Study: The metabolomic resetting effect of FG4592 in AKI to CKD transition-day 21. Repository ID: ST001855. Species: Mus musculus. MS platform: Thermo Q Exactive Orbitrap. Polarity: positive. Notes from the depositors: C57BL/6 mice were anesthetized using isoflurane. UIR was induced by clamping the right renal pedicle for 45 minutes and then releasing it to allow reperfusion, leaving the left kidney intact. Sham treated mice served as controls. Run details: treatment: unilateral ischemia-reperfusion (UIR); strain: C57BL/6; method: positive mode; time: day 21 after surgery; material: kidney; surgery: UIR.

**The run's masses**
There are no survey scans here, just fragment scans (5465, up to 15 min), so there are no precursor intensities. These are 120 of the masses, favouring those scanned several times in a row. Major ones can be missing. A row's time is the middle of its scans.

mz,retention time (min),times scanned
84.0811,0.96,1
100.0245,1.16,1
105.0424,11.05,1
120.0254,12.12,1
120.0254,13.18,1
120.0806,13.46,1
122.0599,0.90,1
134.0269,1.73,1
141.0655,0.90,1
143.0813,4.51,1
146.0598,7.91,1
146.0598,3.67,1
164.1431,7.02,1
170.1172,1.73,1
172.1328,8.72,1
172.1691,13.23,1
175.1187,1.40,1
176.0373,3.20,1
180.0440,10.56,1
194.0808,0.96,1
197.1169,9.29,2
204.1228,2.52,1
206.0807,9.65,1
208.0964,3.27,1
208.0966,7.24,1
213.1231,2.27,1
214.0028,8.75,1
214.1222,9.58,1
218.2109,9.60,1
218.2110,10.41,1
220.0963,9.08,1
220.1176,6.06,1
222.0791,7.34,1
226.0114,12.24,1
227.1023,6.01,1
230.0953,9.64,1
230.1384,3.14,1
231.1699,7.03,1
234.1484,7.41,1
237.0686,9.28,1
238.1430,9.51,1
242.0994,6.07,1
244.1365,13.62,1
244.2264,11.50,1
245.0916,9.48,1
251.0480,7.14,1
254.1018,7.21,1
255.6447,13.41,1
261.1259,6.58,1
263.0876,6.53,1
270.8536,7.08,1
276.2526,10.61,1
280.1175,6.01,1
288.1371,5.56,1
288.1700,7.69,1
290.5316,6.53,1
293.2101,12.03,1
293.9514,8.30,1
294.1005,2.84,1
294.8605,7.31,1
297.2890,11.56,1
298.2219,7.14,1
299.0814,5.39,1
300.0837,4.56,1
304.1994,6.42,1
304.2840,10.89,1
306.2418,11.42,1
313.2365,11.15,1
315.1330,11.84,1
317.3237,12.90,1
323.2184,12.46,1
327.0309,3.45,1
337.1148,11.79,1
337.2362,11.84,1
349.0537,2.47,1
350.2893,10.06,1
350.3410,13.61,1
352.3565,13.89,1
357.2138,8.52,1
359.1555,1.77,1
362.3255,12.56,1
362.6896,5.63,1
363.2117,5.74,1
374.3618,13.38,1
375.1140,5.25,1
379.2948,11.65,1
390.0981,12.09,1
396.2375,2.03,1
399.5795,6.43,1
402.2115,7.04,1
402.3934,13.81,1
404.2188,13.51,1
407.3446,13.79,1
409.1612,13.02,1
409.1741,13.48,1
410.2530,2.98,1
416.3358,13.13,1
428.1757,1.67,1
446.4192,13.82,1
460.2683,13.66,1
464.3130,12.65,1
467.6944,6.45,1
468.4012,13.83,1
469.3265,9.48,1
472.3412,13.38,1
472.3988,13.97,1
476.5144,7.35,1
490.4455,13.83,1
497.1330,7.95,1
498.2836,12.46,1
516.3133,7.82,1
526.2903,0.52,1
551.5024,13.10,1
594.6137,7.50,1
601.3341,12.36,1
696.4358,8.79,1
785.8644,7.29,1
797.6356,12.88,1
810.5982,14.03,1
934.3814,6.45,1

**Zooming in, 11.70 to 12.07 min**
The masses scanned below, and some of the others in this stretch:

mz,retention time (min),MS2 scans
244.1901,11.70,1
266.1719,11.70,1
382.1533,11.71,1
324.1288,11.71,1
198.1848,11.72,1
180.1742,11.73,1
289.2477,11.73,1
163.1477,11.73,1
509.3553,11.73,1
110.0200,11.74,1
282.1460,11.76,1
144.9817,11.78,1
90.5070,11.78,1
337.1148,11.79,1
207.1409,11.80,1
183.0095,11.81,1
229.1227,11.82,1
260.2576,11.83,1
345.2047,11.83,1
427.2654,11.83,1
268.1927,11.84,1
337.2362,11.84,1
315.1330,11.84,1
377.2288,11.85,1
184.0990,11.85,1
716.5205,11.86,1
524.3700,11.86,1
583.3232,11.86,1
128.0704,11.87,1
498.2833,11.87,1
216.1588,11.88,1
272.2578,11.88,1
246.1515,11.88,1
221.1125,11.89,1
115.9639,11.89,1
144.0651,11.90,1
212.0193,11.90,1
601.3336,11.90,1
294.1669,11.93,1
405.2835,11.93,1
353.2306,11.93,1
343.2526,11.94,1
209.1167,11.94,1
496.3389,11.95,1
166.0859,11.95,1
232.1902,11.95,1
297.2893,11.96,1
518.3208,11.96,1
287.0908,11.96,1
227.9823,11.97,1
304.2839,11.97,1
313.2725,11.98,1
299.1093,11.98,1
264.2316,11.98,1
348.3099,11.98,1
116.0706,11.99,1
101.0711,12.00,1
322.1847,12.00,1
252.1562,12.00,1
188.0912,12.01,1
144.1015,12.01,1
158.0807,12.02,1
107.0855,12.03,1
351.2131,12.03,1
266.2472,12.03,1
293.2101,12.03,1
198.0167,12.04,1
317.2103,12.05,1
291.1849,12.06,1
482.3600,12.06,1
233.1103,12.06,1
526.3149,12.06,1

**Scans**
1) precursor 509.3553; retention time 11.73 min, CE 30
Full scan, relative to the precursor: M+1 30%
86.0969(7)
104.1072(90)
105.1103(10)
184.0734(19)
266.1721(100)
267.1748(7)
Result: Likely formula C13H25NO3 ([2M+Na]+, ion C26H50N2NaO6+). Estimated probability 0.87. Likely class: Fatty Acyls. This ion alone may not settle the call.
Peak assignments: 86.0969 C5H12N+; 104.1072 C5H14NO+; 266.1721 C13H25NNaO3+

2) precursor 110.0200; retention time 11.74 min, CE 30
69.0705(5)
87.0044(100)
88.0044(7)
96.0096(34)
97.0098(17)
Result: Likely inorganic or metal-containing ion. A better scan would help confirm this. Estimated probability 0.90.

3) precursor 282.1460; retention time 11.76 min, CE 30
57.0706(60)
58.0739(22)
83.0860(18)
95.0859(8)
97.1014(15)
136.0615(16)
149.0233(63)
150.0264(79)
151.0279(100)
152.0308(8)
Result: Elutes with scan 1, and together they fit one molecule, C13H25NO3, as [2M+Na]+ there and [M+K]+ here. So this ion is probably C13H25KNO3+.

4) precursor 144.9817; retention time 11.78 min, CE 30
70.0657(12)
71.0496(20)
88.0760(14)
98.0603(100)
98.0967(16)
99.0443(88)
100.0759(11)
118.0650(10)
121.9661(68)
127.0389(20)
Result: Unknown. The spectrum may be mixed.

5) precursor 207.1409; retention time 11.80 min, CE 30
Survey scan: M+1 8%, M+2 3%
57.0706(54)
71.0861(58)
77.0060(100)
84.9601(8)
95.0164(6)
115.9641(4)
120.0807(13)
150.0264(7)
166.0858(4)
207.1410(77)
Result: By mass alone: 71.0861 C5H11+.

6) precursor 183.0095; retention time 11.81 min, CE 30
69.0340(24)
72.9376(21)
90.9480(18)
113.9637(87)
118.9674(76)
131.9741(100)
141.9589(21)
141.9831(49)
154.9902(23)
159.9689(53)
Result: Likely inorganic or metal-containing ion. Estimated probability 0.80. The spectrum may be mixed.

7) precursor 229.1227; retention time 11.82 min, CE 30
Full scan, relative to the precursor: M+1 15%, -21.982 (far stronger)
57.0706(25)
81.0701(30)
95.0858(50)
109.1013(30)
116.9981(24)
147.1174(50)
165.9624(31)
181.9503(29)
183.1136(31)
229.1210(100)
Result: By mass alone: 147.1174 C11H15+, 109.1013 C8H13+, 95.0858 C7H11+, 81.0701 C6H9+.

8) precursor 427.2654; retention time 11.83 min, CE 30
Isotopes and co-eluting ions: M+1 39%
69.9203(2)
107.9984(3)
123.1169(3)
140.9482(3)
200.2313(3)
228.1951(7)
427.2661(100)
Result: Ion formula C21H40NaO7+; adduct and structure open. This ion alone may not settle the call.

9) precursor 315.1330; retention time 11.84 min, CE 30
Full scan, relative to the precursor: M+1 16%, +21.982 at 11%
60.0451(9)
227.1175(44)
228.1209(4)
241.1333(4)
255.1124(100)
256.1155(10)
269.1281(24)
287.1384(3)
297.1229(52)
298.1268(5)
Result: Likely formula C17H18N2O4 ([M+H]+, ion C17H19N2O4+). Estimated probability 0.98.
Peak assignments: 60.0451 C2H6NO+; 227.1175 C14H15N2O+; 255.1124 C15H15N2O2+; 269.1281 C16H17N2O2+; 297.1229 C17H17N2O3+

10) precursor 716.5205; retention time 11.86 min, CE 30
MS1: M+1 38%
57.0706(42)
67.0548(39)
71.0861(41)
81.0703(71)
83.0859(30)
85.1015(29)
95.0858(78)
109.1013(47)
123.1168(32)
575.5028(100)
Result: phosphatidylethanolamine; PE 34:2; C39H74NO8P; [M+H]+.
Peak assignments: 57.0706 C4H9+; 67.0548 C5H7+; 71.0861 C5H11+; 81.0703 C6H9+; 83.0859 C6H11+; 85.1015 C6H13+; 95.0858 C7H11+; 109.1013 C8H13+; 123.1168 C9H15+; 575.5028 C37H67O4+

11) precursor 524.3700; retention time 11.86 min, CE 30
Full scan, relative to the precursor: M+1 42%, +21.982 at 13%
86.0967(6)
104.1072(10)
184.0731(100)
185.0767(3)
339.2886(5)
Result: Lipid: LPC 18:0 (C26H54NO7P, [M+H]+).
Peak assignments: 86.0967 C5H12N+; 104.1072 C5H14NO+; 184.0731 C5H15NO4P+; 339.2886 C21H39O3+

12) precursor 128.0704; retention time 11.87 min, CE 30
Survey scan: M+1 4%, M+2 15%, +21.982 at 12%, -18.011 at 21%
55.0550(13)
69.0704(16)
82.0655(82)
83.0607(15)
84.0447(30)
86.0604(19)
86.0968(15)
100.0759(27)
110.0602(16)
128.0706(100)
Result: Ion formula C6H10NO2+; adduct and structure open. Estimated probability 1.00.
Peak assignments: 55.0550 C4H7+; 69.0704 C5H9+; 82.0655 C5H8N+; 84.0447 C4H6NO+; 86.0604 C4H8NO+; 100.0759 C5H10NO+; 110.0602 C6H8NO+; 128.0706 C6H10NO2+ (precursor)

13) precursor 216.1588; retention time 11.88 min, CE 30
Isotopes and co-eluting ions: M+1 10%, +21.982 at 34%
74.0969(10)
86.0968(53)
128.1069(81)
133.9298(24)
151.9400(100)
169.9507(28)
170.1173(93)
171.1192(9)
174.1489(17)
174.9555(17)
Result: Ion formula C11H22NO3+; adduct and structure open. Estimated probability 0.99.
Peak assignments: 74.0969 C4H12N+; 86.0968 C5H12N+; 128.1069 C7H14NO+; 170.1173 C9H16NO2+; 174.1489 C9H20NO2+

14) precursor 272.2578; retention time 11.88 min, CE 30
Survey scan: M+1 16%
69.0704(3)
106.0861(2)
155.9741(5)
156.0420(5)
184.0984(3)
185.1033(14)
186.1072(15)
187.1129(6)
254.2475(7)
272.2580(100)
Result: Tentative composition C16H34NO2+.

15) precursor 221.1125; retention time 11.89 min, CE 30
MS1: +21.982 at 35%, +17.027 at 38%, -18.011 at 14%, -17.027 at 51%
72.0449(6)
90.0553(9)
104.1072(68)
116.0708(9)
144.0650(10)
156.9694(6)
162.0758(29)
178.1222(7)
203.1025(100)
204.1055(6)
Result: Likely formula C8H16N2O5 ([M+H]+, ion C8H17N2O5+). Estimated probability 0.85.
Peak assignments: 72.0449 C3H6NO+; 90.0553 C3H8NO2+; 104.1072 C5H14NO+; 116.0708 C5H10NO2+; 144.0650 C6H10NO3+; 162.0758 C6H12NO4+; 203.1025 C8H15N2O4+
Possible structures for C8H16N2O5 [M+H]+ (probability): 5-amino-2-(2,3-dihydroxypropylamino)-5-oxopentanoic acid, NC(=O)CCC(NCC(O)CO)C(=O)O, p=0.08; CC(NC(CCC(N)=O)C(=O)O)C(O)O, p=0.06; other, p=0.86

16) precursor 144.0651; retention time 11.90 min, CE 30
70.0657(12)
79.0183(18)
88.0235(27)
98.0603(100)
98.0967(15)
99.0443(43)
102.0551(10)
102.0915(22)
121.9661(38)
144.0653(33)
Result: Ion formula C6H10NO3+; adduct and structure open. Estimated probability 0.98.
Peak assignments: 70.0657 C4H8N+; 79.0183 C5H3O+; 98.0603 C5H8NO+; 99.0443 C5H7O2+; 102.0551 C4H8NO2+; 144.0653 C6H10NO3+ (precursor)

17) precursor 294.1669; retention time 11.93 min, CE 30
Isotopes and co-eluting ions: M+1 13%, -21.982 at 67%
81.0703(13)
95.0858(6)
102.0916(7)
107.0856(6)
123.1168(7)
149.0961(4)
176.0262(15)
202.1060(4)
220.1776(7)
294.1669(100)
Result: Tentative composition C14H25NNaO4+. This ion alone may not settle the call. Estimated probability 0.80.
Peak assignments: 81.0703 C6H9+; 95.0858 C7H11+; 102.0916 C5H12NO+; 107.0856 C8H11+; 123.1168 C9H15+; 149.0961 C10H13O+; 202.1060 C7H17NNaO4+; 294.1669 C14H25NNaO4+ (precursor)

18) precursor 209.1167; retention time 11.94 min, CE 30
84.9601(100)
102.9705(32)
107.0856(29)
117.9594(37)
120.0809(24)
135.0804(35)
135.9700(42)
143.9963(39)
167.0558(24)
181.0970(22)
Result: By mass alone: 135.0804 C9H11O+, 107.0856 C8H11+. The spectrum may be mixed.

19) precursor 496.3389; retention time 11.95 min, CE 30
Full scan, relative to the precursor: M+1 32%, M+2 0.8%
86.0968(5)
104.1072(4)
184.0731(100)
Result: [M+H]+ of LPC 16:0, C24H50NO7P (rule-based lipid annotation).
Peak assignments: 86.0968 C5H12N+; 184.0731 C5H15NO4P+

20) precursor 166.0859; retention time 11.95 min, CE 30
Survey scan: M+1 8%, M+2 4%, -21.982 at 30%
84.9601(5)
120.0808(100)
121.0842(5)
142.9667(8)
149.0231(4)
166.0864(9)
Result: Ion formula C9H12NO2+; adduct and structure open. Estimated probability 1.00. Likely class: Carboxylic acids and derivatives.
Peak assignments: 120.0808 C8H10N+; 166.0864 C9H12NO2+ (precursor)

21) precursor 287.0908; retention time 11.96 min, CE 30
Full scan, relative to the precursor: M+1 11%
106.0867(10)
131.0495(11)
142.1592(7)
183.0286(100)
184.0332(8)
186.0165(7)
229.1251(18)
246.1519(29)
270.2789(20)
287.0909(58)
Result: Likely formula C16H14O5 ([M+H]+, ion C16H15O5+). Estimated probability 0.99.
Peak assignments: 131.0495 C9H7O+; 183.0286 C8H7O5+; 287.0909 C16H15O5+ (precursor)

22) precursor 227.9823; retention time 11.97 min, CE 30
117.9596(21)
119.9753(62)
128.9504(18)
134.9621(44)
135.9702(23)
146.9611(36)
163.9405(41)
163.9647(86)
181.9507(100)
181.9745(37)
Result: Likely inorganic or metal-containing ion. Estimated probability 0.80. The spectrum may be mixed.

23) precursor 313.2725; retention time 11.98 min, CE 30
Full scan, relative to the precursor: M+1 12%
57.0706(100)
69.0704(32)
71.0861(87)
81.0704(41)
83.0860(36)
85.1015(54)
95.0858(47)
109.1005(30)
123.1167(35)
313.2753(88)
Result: [M+H-H2O]+ of MG 16:0, C19H38O4. Estimated probability 0.90.
Peak assignments: 57.0706 C4H9+; 69.0704 C5H9+; 71.0861 C5H11+; 81.0704 C6H9+; 83.0860 C6H11+; 85.1015 C6H13+; 95.0858 C7H11+; 109.1005 C8H13+; 123.1167 C9H15+; 313.2753 C19H37O3+ (precursor)

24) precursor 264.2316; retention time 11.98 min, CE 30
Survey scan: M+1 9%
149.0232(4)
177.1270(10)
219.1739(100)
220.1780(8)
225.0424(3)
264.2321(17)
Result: Ion formula C17H30NO+; adduct and structure open. Estimated probability 0.99. Likely class: Benzene and substituted derivatives.
Peak assignments: 177.1270 C12H17O+; 219.1739 C15H23O+; 264.2321 C17H30NO+ (precursor)

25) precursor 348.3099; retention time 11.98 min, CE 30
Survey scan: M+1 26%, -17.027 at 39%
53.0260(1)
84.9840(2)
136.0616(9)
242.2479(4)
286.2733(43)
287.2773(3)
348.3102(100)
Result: Ion formula C19H42NO4+; adduct and structure open. A better scan would help confirm this.

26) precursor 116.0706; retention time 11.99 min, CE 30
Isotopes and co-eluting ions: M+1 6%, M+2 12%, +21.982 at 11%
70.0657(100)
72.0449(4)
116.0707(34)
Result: Ion formula C5H10NO2+; adduct and structure open. Estimated probability 1.00. Likely class: Carboxylic acids and derivatives.
Peak assignments: 70.0657 C4H8N+; 72.0449 C3H6NO+; 116.0707 C5H10NO2+ (precursor)

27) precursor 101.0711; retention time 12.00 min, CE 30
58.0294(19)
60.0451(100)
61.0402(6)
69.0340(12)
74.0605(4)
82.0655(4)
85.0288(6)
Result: Ion formula C4H9N2O+; adduct and structure open. Estimated probability 0.99.
Peak assignments: 58.0294 C2H4NO+; 60.0451 C2H6NO+; 74.0605 C3H8NO+

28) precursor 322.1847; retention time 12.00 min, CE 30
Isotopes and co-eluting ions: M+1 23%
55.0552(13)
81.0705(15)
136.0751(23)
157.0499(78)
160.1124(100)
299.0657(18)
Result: By mass alone: 160.1124 C11H14N+, 81.0705 C6H9+.

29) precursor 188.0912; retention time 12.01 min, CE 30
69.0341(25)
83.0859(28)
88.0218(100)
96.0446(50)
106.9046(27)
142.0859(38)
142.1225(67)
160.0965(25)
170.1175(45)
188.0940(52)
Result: Precursor loses CH2O2 to 142.0859. By mass alone: 96.0446 C5H6NO+, 83.0859 C6H11+, 69.0341 C4H5O+. The spectrum may be mixed.

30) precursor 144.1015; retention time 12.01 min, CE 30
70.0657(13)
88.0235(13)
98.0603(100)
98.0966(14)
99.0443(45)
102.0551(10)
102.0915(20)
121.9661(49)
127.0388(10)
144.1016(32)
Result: Ion formula C7H14NO2+; adduct and structure open. Estimated probability 0.96.
Peak assignments: 70.0657 C4H8N+; 98.0603 C5H8NO+; 98.0966 C6H12N+; 99.0443 C5H7O2+; 102.0551 C4H8NO2+; 102.0915 C5H12NO+; 144.1016 C7H14NO2+ (precursor)

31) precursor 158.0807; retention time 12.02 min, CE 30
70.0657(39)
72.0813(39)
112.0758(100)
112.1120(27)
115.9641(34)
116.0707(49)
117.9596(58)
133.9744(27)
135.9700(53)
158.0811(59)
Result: Ion formula C7H12NO3+; adduct and structure open. Estimated probability 0.99. Likely class: Carboxylic acids and derivatives.
Peak assignments: 70.0657 C4H8N+; 72.0813 C4H10N+; 112.0758 C6H10NO+; 116.0707 C5H10NO2+; 158.0811 C7H12NO3+ (precursor)
Possible structures for C7H11NO3 [M+H]+ (probability): N-acetylproline, CC(=O)N1CCCC1C(=O)O, p=0.12; 1-acetamidocyclobutane-1-carboxylic acid, CC(=O)NC1(C(=O)O)CCC1, p=0.03; other, p=0.85

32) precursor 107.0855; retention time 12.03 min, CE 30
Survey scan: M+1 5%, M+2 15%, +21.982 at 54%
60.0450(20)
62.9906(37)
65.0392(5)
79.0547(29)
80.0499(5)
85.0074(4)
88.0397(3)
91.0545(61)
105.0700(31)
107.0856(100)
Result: Ion formula C8H11+; adduct and structure open. Estimated probability 0.94.
Peak assignments: 65.0392 C5H5+; 79.0547 C6H7+; 91.0545 C7H7+; 107.0856 C8H11+ (precursor)

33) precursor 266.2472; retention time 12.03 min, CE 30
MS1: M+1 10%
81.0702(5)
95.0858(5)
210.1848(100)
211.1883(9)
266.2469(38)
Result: Ion formula C17H32NO+; adduct and structure open. Estimated probability 0.95.
Peak assignments: 81.0702 C6H9+; 95.0858 C7H11+; 210.1848 C13H24NO+; 266.2469 C17H32NO+ (precursor)

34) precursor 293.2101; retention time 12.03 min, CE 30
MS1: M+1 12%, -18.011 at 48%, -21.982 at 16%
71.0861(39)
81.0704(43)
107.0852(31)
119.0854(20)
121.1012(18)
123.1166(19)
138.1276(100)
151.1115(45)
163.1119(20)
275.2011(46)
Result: Tentative composition C18H29O3+. Estimated probability 0.83.
Peak assignments: 71.0861 C5H11+; 81.0704 C6H9+; 107.0852 C8H11+; 119.0854 C9H11+; 121.1012 C9H13+; 123.1166 C9H15+; 151.1115 C10H15O+; 163.1119 C11H15O+; 275.2011 C18H27O2+

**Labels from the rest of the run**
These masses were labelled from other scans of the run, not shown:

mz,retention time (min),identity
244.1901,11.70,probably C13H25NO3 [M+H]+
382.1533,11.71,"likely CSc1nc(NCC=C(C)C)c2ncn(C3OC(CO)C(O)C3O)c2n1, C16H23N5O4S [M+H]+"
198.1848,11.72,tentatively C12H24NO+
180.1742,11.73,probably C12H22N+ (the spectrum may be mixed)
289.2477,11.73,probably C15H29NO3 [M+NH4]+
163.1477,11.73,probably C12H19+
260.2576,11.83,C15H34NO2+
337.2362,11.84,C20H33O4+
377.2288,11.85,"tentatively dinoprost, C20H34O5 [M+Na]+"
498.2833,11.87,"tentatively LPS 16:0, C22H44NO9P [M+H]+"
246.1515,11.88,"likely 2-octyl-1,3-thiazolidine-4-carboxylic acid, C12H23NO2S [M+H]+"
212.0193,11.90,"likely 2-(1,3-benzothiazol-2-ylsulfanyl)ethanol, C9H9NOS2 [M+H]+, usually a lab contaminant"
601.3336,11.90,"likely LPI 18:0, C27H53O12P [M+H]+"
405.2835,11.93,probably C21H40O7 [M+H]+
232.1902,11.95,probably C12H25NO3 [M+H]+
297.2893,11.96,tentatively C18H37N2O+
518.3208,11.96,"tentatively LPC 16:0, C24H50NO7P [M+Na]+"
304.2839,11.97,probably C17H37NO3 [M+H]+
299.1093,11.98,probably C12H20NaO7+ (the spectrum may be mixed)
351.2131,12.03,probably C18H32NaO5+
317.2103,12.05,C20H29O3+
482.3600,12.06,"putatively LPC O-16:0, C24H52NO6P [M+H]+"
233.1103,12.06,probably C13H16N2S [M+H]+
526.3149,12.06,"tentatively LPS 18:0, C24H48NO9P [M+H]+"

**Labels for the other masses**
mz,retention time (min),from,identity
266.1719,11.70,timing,probably [M+Na]+ of the molecule that gives 244.1901 (C13H25NO3)
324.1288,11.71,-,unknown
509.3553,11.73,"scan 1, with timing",probably [2M+Na]+ of the molecule that gives 244.1901 (C13H25NO3)
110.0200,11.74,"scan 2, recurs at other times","probably an inorganic or metal-containing ion (perhaps background, or a peak's tail)"
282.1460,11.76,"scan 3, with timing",probably [M+K]+ of the molecule that gives 244.1901 (C13H25NO3)
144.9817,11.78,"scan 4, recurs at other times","unknown (perhaps background, or a peak's tail)"
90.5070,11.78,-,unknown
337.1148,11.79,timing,probably [M+Na]+ of the molecule that gives 315.1330 (C17H18N2O4)
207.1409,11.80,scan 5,unknown
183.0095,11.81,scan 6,probably an inorganic or metal-containing ion
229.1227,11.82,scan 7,unknown
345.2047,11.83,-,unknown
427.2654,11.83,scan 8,probably C21H40NaO7+
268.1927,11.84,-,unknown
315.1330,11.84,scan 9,probably C17H18N2O4 [M+H]+
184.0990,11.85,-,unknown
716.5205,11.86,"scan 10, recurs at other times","PE 34:2, C39H74NO8P [M+H]+ (perhaps background, or a peak's tail)"
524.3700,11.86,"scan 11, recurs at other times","LPC 18:0, C26H54NO7P [M+H]+ (perhaps background, or a peak's tail)"
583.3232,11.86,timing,probably [M+H-H2O]+ of the molecule that gives 601.3336 (likely LPI 18:0)
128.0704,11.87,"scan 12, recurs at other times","C6H10NO2+ (perhaps background, or a peak's tail)"
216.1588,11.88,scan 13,C11H22NO3+
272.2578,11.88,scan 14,tentatively C16H34NO2+
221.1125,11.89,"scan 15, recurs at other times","probably C8H16N2O5 [M+H]+ (perhaps background, or a peak's tail)"
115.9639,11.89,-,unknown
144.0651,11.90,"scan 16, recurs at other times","C6H10NO3+ (perhaps background, or a peak's tail)"
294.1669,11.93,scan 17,tentatively C14H25NNaO4+
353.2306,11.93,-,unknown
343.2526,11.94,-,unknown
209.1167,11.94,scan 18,unknown
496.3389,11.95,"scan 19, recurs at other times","LPC 16:0, C24H50NO7P [M+H]+ (perhaps background, or a peak's tail)"
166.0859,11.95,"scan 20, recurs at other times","C9H12NO2+ (perhaps background, or a peak's tail)"
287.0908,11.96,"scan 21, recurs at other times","probably C16H14O5 [M+H]+ (perhaps background, or a peak's tail)"
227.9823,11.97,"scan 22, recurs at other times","probably an inorganic or metal-containing ion (perhaps background, or a peak's tail)"
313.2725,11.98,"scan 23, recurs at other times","MG 16:0, C19H38O4 [M+H-H2O]+ (perhaps background, or a peak's tail)"
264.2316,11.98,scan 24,C17H30NO+
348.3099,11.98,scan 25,probably C19H42NO4+
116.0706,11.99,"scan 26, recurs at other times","C5H10NO2+ (perhaps background, or a peak's tail)"
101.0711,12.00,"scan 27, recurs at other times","C4H9N2O+ (perhaps background, or a peak's tail)"
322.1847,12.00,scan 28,unknown
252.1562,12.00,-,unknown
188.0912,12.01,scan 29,unknown
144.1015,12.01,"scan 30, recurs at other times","C7H14NO2+ (perhaps background, or a peak's tail)"
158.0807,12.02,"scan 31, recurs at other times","C7H12NO3+ (perhaps background, or a peak's tail)"
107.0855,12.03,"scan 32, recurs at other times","C8H11+ (perhaps background, or a peak's tail)"
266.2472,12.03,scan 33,C17H32NO+
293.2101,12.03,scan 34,tentatively C18H29O3+
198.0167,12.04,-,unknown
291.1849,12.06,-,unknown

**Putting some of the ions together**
- At 11.70 min, 4 masses probably come from one molecule, C13H25NO3: 244.1901 [M+H]+, 266.1719 [M+Na]+, 282.1460 [M+K]+ and 509.3553 [2M+Na]+.
- At 11.84 min, 2 masses probably come from one molecule, C17H18N2O4: 315.1330 [M+H]+ and 337.1148 [M+Na]+.
- At 11.90 min, 2 masses probably come from one molecule, likely LPI 18:0 (C27H53O12P): 601.3336 [M+H]+ and 583.3232 [M+H-H2O]+.